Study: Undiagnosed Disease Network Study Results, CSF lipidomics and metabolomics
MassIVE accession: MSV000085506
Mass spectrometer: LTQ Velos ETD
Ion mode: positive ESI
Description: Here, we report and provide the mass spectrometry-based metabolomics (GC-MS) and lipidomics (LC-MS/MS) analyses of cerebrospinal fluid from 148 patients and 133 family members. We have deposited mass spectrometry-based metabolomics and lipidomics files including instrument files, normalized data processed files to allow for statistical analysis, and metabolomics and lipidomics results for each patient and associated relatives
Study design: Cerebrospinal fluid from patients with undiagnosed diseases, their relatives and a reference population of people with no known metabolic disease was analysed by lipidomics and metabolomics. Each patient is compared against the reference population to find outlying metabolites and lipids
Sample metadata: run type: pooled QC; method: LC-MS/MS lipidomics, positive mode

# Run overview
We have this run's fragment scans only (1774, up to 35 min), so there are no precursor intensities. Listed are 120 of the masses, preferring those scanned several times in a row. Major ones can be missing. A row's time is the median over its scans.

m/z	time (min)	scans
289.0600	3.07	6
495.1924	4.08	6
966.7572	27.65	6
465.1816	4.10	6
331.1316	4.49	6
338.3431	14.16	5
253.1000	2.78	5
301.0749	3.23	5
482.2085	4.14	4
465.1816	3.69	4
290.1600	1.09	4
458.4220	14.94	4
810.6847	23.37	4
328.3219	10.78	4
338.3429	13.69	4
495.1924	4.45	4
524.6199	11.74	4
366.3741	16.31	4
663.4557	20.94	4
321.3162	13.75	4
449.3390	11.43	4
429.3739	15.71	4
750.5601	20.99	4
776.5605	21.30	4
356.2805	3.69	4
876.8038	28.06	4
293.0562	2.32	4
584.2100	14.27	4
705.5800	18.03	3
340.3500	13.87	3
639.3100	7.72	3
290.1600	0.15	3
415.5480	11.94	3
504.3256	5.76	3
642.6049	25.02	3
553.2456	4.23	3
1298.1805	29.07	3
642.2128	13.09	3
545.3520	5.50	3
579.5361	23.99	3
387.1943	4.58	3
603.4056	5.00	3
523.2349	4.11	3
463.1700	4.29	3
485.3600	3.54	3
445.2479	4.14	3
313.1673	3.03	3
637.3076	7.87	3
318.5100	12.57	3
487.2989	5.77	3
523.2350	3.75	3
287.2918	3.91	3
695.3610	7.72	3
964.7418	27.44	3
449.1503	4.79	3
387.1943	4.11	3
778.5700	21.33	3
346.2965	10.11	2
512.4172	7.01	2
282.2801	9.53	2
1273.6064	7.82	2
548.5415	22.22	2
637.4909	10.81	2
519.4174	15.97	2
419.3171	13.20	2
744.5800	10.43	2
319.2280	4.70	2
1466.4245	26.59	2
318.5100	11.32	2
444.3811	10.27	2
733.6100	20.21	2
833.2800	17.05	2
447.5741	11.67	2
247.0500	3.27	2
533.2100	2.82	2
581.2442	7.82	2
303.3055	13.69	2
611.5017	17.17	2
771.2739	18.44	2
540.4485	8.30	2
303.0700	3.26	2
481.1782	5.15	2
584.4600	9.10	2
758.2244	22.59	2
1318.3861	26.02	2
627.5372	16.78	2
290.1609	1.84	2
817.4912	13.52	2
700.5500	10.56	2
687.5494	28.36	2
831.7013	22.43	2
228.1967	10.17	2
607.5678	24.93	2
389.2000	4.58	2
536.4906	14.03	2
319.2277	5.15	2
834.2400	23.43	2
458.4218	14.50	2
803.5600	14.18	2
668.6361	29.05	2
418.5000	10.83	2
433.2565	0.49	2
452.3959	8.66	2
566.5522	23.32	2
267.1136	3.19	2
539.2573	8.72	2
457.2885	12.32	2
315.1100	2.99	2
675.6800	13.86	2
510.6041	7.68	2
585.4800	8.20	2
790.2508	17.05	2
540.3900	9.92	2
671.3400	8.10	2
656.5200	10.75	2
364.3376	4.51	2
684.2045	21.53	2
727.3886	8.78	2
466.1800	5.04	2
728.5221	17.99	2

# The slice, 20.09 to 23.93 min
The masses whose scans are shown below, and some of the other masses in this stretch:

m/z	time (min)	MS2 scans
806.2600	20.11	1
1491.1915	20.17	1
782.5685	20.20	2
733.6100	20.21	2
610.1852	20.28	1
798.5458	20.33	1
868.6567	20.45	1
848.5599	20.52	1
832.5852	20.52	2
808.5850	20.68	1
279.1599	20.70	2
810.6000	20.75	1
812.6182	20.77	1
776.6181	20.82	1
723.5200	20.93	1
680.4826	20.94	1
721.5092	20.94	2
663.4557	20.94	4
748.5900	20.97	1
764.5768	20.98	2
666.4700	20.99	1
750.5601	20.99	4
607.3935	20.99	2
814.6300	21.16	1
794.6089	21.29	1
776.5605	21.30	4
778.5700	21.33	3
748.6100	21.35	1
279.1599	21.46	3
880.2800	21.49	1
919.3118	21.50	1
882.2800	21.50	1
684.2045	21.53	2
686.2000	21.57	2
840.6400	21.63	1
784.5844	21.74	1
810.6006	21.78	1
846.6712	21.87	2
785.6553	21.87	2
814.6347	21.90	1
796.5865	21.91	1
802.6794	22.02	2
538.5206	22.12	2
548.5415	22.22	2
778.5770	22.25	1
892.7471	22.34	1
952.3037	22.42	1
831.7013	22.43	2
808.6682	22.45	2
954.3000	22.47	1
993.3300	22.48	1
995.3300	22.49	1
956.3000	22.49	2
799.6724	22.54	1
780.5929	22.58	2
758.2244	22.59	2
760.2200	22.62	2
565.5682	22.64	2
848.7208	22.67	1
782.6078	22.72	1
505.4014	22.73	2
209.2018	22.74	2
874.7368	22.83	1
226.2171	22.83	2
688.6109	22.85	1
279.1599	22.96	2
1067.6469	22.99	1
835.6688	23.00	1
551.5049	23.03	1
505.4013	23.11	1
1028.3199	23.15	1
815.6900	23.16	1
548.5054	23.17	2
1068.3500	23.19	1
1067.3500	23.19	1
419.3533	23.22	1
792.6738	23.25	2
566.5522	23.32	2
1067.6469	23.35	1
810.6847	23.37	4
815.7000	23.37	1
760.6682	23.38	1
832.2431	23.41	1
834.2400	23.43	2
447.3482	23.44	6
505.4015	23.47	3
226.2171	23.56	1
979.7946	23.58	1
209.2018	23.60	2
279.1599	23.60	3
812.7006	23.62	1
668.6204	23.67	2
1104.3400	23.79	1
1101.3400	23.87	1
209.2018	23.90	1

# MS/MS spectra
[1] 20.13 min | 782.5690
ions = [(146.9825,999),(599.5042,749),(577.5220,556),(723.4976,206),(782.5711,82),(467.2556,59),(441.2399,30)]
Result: [M+Na]+ of PC 34:1, C42H82NO8P. (p = 0.97).
Peak formulas, by exact mass: 146.9825: C2H5NaO4P+; 467.2556: C23H41NaO6P+; 577.5220: C37H69O4+; 723.4976: C39H73NaO8P+; 782.5711: C42H82NNaO8P+ precursor

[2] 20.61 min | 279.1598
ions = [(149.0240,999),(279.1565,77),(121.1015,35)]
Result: C16H23O4+; most likely C16H22O4 as [M+H]+. No structure assigned. (p = 0.96).
Peak formulas, by exact mass: 149.0240: C8H5O3+

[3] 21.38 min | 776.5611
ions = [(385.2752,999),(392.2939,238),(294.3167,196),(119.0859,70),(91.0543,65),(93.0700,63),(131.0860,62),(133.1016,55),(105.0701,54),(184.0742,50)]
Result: Ion formula C45H79NO7P+; adduct and structure open. (p = 1.00).
Peak formulas, by exact mass: 91.0543: C7H7+; 93.0700: C7H9+; 105.0701: C8H9+; 119.0859: C9H11+; 131.0860: C10H11+; 133.1016: C10H13+; 184.0742: C5H15NO4P+; 294.3167: C20H40N+; 385.2752: C25H37O3+; 392.2939: C20H43NO4P+

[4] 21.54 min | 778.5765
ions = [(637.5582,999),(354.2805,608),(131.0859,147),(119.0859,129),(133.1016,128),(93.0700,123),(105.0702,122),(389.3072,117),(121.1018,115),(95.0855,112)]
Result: Ion formula C45H81NO7P+; adduct and structure open. (p = 1.00). Likely class: Glycerophospholipids.
Peak formulas, by exact mass: 93.0700: C7H9+; 95.0855: C7H11+; 105.0702: C8H9+; 119.0859: C9H11+; 121.1018: C9H13+; 131.0859: C10H11+; 133.1016: C10H13+; 354.2805: C24H36NO+; 389.3072: C25H41O3+; 637.5582: C43H73O3+

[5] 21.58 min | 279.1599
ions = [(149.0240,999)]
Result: C16H23O4+; most likely C16H22O4 as [M+H]+. No structure assigned. (p = 0.93).
Peak formulas, by exact mass: 149.0240: C8H5O3+
Chance of each structure for C16H22O4 [M+H]+: Dibutyl phthalate, CCCCOC(=O)c1ccccc1C(=O)OCCCC: 29%; Diisobutyl phthalate, CC(C)COC(=O)c1ccccc1C(=O)OCC(C)C: 6%; Octyl hydrogen phthalate, CCCCCCCCOC(=O)c1ccccc1C(=O)O: 6%; other: 59%

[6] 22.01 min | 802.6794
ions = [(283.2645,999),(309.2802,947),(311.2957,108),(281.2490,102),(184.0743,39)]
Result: Ion formula probably C46H92NO9+. (p = 0.71).
Peak formulas, by exact mass: 281.2490: C18H33O2+; 283.2645: C18H35O2+; 309.2802: C20H37O2+; 311.2957: C20H39O2+
Chance of each structure for C46H88O9 [M+NH4]+: CCCCCCCCC=CCCCCCCCC(=O)OCCOCCOCCOCCOCCOCCOC(=O)CCCCCCCCCCCCCCC (in silico): 19%; other: 81%

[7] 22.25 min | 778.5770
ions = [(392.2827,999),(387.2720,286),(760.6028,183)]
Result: Ion formula probably C45H81NO7P+. (p = 0.83).
Peak formulas, by exact mass: 392.2827: C23H38NO4+

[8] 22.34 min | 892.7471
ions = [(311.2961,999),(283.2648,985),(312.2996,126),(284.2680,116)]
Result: Likely CCCCCCCCCCCCCCCCCC(=O)OCCOCCOCCOCCOCCOCCOCCOCCOC(=O)CCCCCCCCCCCCCCC or a close isomer (C50H98O11, [M+NH4]+). (p = 0.75).
Peak formulas, by exact mass: 283.2648: C18H35O2+; 311.2961: C20H39O2+

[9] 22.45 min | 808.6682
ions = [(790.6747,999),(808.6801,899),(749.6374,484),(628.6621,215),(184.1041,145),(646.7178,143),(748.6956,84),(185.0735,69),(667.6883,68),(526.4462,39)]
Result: Ion formula C48H90NO8+; adduct and structure open. This scan alone may not settle the call. Some main peaks are unassigned, so the spectrum may be mixed.

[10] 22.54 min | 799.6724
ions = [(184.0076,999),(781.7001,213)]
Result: A weak lead: SM 41:2;O2, C46H92N2O6P, [M]+. This scan alone may not settle the call. (p = 0.50)

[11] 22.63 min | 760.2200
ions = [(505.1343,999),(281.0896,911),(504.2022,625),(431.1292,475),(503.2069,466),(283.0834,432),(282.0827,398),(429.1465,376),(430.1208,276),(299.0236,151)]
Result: Reads as siloxane background ion. This scan alone may not settle the call. (p = 0.93)

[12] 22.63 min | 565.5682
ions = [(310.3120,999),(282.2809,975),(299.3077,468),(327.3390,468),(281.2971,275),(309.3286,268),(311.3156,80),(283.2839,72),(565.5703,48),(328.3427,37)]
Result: Likely N-[2-(hexadecanoylamino)ethyl]octadecanamide, CCCCCCCCCCCCCCCCCC(=O)NCCNC(=O)CCCCCCCCCCCCCCC or a close isomer (C36H72N2O2, [M+H]+). (p = 0.73).
Peak formulas, by exact mass: 281.2971: C18H37N2+; 282.2809: C18H36NO+; 299.3077: C18H39N2O+; 309.3286: C20H41N2+; 310.3120: C20H40NO+; 327.3390: C20H43N2O+; 565.5703: C36H73N2O2+ precursor

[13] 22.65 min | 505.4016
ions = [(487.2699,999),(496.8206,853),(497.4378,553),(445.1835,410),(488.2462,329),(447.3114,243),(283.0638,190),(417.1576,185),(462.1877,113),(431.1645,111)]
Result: Ion formula probably C30H53N2O4+. This scan alone may not settle the call.

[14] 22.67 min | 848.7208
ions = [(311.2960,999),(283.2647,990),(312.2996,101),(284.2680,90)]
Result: Likely CCCCCCCCCCCCCCCCCC(=O)OCCOCCOCCOCCOCCOCCOCCOC(=O)CCCCCCCCCCCCCCC or a close isomer (C48H94O10, [M+NH4]+). (p = 0.75).
Peak formulas, by exact mass: 283.2647: C18H35O2+; 311.2960: C20H39O2+

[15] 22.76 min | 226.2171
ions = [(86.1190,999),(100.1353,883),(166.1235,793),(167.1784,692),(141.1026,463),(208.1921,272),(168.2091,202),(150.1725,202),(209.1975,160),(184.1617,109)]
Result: No formula scored well. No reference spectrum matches.

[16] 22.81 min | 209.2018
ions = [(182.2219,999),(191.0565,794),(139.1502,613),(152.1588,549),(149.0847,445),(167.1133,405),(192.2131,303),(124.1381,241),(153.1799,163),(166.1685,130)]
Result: Ion formula C13H25N2+; adduct and structure open. This scan alone may not settle the call.

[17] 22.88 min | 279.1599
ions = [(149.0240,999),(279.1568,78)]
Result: Tentatively Dibutyl phthalate, CCCCOC(=O)c1ccccc1C(=O)OCCCC or a related isomer (C16H22O4, [M+H]+). (p = 0.52).
Peak formulas, by exact mass: 149.0240: C8H5O3+

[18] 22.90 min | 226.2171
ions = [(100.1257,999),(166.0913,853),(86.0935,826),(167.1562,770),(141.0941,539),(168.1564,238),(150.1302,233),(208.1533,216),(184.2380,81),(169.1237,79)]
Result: Ion formula probably C14H28NO+. This scan alone may not settle the call.

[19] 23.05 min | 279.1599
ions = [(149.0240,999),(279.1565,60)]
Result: C16H23O4+; most likely C16H22O4 as [M+H]+. No structure assigned. (p = 0.79).
Peak formulas, by exact mass: 149.0240: C8H5O3+

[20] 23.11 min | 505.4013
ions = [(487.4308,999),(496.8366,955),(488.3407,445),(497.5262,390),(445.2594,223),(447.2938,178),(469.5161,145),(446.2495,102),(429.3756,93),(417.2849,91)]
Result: Ion formula probably C30H53N2O4+. This scan alone may not settle the call.

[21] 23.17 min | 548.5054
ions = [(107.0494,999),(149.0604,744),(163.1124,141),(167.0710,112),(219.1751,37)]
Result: Likely Irganox 1076, CCCCCCCCCCCCCCCCCCOC(=O)CCc1cc(C(C)(C)C)c(O)c(C(C)(C)C)c1 or a close isomer (C35H62O3, [M+NH4]+). (p = 0.82). Likely class: Fatty Acyls.
Peak formulas, by exact mass: 107.0494: C7H7O+; 149.0604: C9H9O2+; 163.1124: C11H15O+; 167.0710: C9H11O3+

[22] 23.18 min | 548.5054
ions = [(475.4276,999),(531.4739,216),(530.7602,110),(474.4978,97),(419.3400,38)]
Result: Ion formula C35H66NO3+; adduct and structure open. This scan alone may not settle the call. Some main peaks are unassigned, so the spectrum may be mixed.

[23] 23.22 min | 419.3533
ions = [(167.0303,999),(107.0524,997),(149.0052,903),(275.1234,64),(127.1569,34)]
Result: Ion formula probably C27H47O3+. This scan alone may not settle the call. Some main peaks are unassigned, so the spectrum may be mixed.

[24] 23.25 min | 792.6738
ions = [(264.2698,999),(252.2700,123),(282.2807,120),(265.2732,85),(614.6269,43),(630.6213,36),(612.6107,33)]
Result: Likely the lipid HexCer 42:2;O2 (C48H91NO8, [M+H-H2O]+). (p = 0.73).
Peak formulas, by exact mass: 252.2700: C17H34N+; 264.2698: C18H34N+; 282.2807: C18H36NO+; 614.6269: C42H80NO+

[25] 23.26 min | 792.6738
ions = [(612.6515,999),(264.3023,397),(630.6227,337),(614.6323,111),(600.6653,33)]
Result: Ion formula probably C48H90NO7+. This scan alone may not settle the call.

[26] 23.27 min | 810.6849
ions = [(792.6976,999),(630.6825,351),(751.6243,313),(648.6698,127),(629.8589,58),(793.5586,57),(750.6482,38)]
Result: Ion formula probably C48H92NO8+. This scan alone may not settle the call. Some main peaks are unassigned, so the spectrum may be mixed.

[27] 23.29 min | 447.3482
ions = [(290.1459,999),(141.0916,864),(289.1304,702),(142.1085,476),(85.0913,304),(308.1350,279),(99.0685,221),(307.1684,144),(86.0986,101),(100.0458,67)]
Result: Ion formula probably C28H47O4+. Some main peaks are unassigned, so the spectrum may be mixed.

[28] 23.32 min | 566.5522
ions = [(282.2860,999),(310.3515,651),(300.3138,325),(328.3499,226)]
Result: Ion formula probably C36H72NO3+. This scan alone may not settle the call. Some main peaks are unassigned, so the spectrum may be mixed.

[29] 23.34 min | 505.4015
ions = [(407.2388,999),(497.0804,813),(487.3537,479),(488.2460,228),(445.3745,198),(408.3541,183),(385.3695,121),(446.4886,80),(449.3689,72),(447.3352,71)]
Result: Ion formula probably C30H53N2O4+. This scan alone may not settle the call.

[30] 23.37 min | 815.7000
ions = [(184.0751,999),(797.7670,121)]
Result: C47H96N2O6P+; most likely C47H95N2O6P as [M+H]+. No structure assigned. (p = 0.70).
Peak formulas, by exact mass: 184.0751: C5H15NO4P+

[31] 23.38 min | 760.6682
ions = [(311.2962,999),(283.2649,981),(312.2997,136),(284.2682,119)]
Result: Likely CCCCCCCCCCCCCCCCCC(=O)OCCOCCOCCOCCOCCOC(=O)CCCCCCCCCCCCCCC or a close isomer (C44H86O8, [M+NH4]+). (p = 0.78).
Peak formulas, by exact mass: 283.2649: C18H35O2+; 311.2962: C20H39O2+

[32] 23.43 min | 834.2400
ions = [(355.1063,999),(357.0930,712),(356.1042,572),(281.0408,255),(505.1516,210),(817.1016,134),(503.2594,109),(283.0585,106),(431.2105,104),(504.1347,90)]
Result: Reads as siloxane background ion. This scan alone may not settle the call. (p = 0.93)

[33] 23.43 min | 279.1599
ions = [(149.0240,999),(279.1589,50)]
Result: C16H23O4+; most likely C16H22O4 as [M+H]+. No structure assigned. (p = 0.79).
Peak formulas, by exact mass: 149.0240: C8H5O3+; 279.1589: C16H23O4+ precursor
Chance of each structure for C16H22O4 [M+H]+: Dibutyl phthalate, CCCCOC(=O)c1ccccc1C(=O)OCCCC: 30%; Octyl hydrogen phthalate, CCCCCCCCOC(=O)c1ccccc1C(=O)O: 7%; Diisobutyl phthalate, CC(C)COC(=O)c1ccccc1C(=O)OCC(C)C: 7%; other: 56%

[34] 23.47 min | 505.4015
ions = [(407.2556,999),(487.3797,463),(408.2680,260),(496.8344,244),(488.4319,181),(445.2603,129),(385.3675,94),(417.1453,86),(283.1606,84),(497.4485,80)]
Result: Ion formula probably C30H53N2O4+. This scan alone may not settle the call. Some main peaks are unassigned, so the spectrum may be mixed.

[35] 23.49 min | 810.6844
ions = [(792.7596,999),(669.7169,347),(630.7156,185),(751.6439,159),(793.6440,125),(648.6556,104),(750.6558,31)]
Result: Ion formula C48H92NO8+; adduct and structure open. This scan alone may not settle the call.

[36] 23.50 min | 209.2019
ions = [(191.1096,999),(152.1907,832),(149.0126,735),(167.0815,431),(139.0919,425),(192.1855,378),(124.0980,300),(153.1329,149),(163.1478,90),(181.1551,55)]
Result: Ion formula C13H25N2+; adduct and structure open. This scan alone may not settle the call.

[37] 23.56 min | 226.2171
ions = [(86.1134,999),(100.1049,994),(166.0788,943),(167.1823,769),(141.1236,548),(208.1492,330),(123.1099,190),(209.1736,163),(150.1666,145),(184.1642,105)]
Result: Ion formula probably C14H28NO+. This scan alone may not settle the call.

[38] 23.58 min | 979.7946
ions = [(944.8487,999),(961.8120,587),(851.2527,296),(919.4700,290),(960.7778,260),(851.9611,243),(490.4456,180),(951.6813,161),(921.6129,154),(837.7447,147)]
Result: Ion formula probably C60H108NaO8+. This scan alone may not settle the call.

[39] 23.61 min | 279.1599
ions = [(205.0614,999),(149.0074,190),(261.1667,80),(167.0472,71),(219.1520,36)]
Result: Ion formula C16H23O4+; adduct and structure open. This scan alone may not settle the call. Some main peaks are unassigned, so the spectrum may be mixed.

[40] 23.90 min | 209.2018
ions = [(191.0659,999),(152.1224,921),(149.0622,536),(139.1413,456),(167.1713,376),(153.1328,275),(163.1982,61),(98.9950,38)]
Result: Ion formula probably C13H25N2+. This scan alone may not settle the call.

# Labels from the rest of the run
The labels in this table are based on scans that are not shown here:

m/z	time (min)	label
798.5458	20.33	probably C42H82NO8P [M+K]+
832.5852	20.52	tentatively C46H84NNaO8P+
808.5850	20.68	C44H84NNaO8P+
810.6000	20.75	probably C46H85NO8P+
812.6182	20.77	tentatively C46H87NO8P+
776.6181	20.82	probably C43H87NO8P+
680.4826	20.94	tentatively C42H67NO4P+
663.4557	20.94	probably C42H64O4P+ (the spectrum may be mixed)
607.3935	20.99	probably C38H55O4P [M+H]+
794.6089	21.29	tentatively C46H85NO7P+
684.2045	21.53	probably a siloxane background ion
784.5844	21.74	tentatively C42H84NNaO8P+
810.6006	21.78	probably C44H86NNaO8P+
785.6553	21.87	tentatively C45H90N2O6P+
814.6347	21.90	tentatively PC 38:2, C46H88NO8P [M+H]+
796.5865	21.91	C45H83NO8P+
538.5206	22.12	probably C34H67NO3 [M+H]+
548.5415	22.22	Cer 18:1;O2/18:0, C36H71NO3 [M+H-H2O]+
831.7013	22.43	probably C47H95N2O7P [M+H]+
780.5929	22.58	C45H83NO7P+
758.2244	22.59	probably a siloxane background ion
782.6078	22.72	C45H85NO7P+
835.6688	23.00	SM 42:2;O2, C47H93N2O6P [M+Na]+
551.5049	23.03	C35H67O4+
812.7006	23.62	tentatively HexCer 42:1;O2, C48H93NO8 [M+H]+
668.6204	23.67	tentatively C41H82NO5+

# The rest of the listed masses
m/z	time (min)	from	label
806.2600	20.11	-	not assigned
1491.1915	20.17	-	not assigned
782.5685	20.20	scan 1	PC 34:1, C42H82NO8P [M+Na]+
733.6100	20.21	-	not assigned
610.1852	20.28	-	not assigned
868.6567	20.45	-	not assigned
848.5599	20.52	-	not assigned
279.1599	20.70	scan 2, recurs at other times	probably C16H22O4 [M+H]+ (perhaps background, or a peak's tail)
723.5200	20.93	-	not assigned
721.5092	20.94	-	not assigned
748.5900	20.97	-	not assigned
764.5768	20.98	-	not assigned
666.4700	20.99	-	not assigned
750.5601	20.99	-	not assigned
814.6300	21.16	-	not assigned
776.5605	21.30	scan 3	C45H79NO7P+
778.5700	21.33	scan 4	C45H81NO7P+
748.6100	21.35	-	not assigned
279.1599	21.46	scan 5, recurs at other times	probably C16H22O4 [M+H]+ (perhaps background, or a peak's tail)
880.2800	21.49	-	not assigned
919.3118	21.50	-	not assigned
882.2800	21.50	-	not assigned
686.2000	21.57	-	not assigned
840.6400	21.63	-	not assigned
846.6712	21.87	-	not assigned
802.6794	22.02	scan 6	tentatively C46H92NO9+
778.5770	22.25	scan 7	tentatively C45H81NO7P+
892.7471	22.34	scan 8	likely CCCCCCCCCCCCCCCCCC(=O)OCCOCCOCCOCCOCCOCCOCCOCCOC(=O)CCCCCCCCCCCCCCC or an isomer, C50H98O11 [M+NH4]+, usually a lab contaminant
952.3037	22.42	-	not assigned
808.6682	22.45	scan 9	probably C48H90NO8+ (the spectrum may be mixed)
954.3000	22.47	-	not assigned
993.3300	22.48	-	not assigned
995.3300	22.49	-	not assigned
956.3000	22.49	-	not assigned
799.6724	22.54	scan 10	tentatively SM 41:2;O2, C46H92N2O6P [M]+
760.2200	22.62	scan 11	probably a siloxane background ion
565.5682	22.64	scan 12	likely N-[2-(hexadecanoylamino)ethyl]octadecanamide or an isomer, C36H72N2O2 [M+H]+, usually a lab contaminant
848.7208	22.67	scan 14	likely CCCCCCCCCCCCCCCCCC(=O)OCCOCCOCCOCCOCCOCCOCCOC(=O)CCCCCCCCCCCCCCC or an isomer, C48H94O10 [M+NH4]+, usually a lab contaminant
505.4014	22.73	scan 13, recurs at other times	tentatively C30H53N2O4+ (perhaps background, or a peak's tail)
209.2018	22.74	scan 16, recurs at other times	probably C13H25N2+ (perhaps background, or a peak's tail)
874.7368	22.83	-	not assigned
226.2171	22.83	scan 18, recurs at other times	tentatively C14H28NO+ (perhaps background, or a peak's tail)
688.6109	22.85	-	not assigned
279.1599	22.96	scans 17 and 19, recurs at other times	tentatively Dibutyl phthalate or an isomer, C16H22O4 [M+H]+, usually a lab contaminant (perhaps background, or a peak's tail)
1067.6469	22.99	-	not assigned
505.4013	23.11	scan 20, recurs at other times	tentatively C30H53N2O4+ (perhaps background, or a peak's tail)
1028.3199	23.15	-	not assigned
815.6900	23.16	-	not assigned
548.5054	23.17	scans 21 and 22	likely Irganox 1076 or an isomer, C35H62O3 [M+NH4]+, usually a lab contaminant
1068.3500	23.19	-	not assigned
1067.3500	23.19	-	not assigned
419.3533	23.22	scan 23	tentatively C27H47O3+ (the spectrum may be mixed)
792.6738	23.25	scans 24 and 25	likely HexCer 42:2;O2, C48H91NO8 [M+H-H2O]+
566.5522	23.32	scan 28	tentatively C36H72NO3+ (the spectrum may be mixed)
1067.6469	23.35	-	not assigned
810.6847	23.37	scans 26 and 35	tentatively C48H92NO8+ (the spectrum may be mixed)
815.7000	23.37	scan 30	probably C47H95N2O6P [M+H]+
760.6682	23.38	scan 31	likely CCCCCCCCCCCCCCCCCC(=O)OCCOCCOCCOCCOCCOC(=O)CCCCCCCCCCCCCCC or an isomer, C44H86O8 [M+NH4]+, usually a lab contaminant
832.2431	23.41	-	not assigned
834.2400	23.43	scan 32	probably a siloxane background ion
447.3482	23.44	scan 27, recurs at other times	tentatively C28H47O4+ (the spectrum may be mixed) (perhaps background, or a peak's tail)
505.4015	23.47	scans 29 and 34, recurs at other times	tentatively C30H53N2O4+ (perhaps background, or a peak's tail)
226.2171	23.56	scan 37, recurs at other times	tentatively C14H28NO+ (perhaps background, or a peak's tail)
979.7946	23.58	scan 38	tentatively C60H108NaO8+
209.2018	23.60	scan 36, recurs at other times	probably C13H25N2+ (perhaps background, or a peak's tail)
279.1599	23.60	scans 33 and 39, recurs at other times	probably C16H22O4 [M+H]+ (perhaps background, or a peak's tail)
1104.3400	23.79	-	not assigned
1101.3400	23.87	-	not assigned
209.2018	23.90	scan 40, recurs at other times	tentatively C13H25N2+ (perhaps background, or a peak's tail)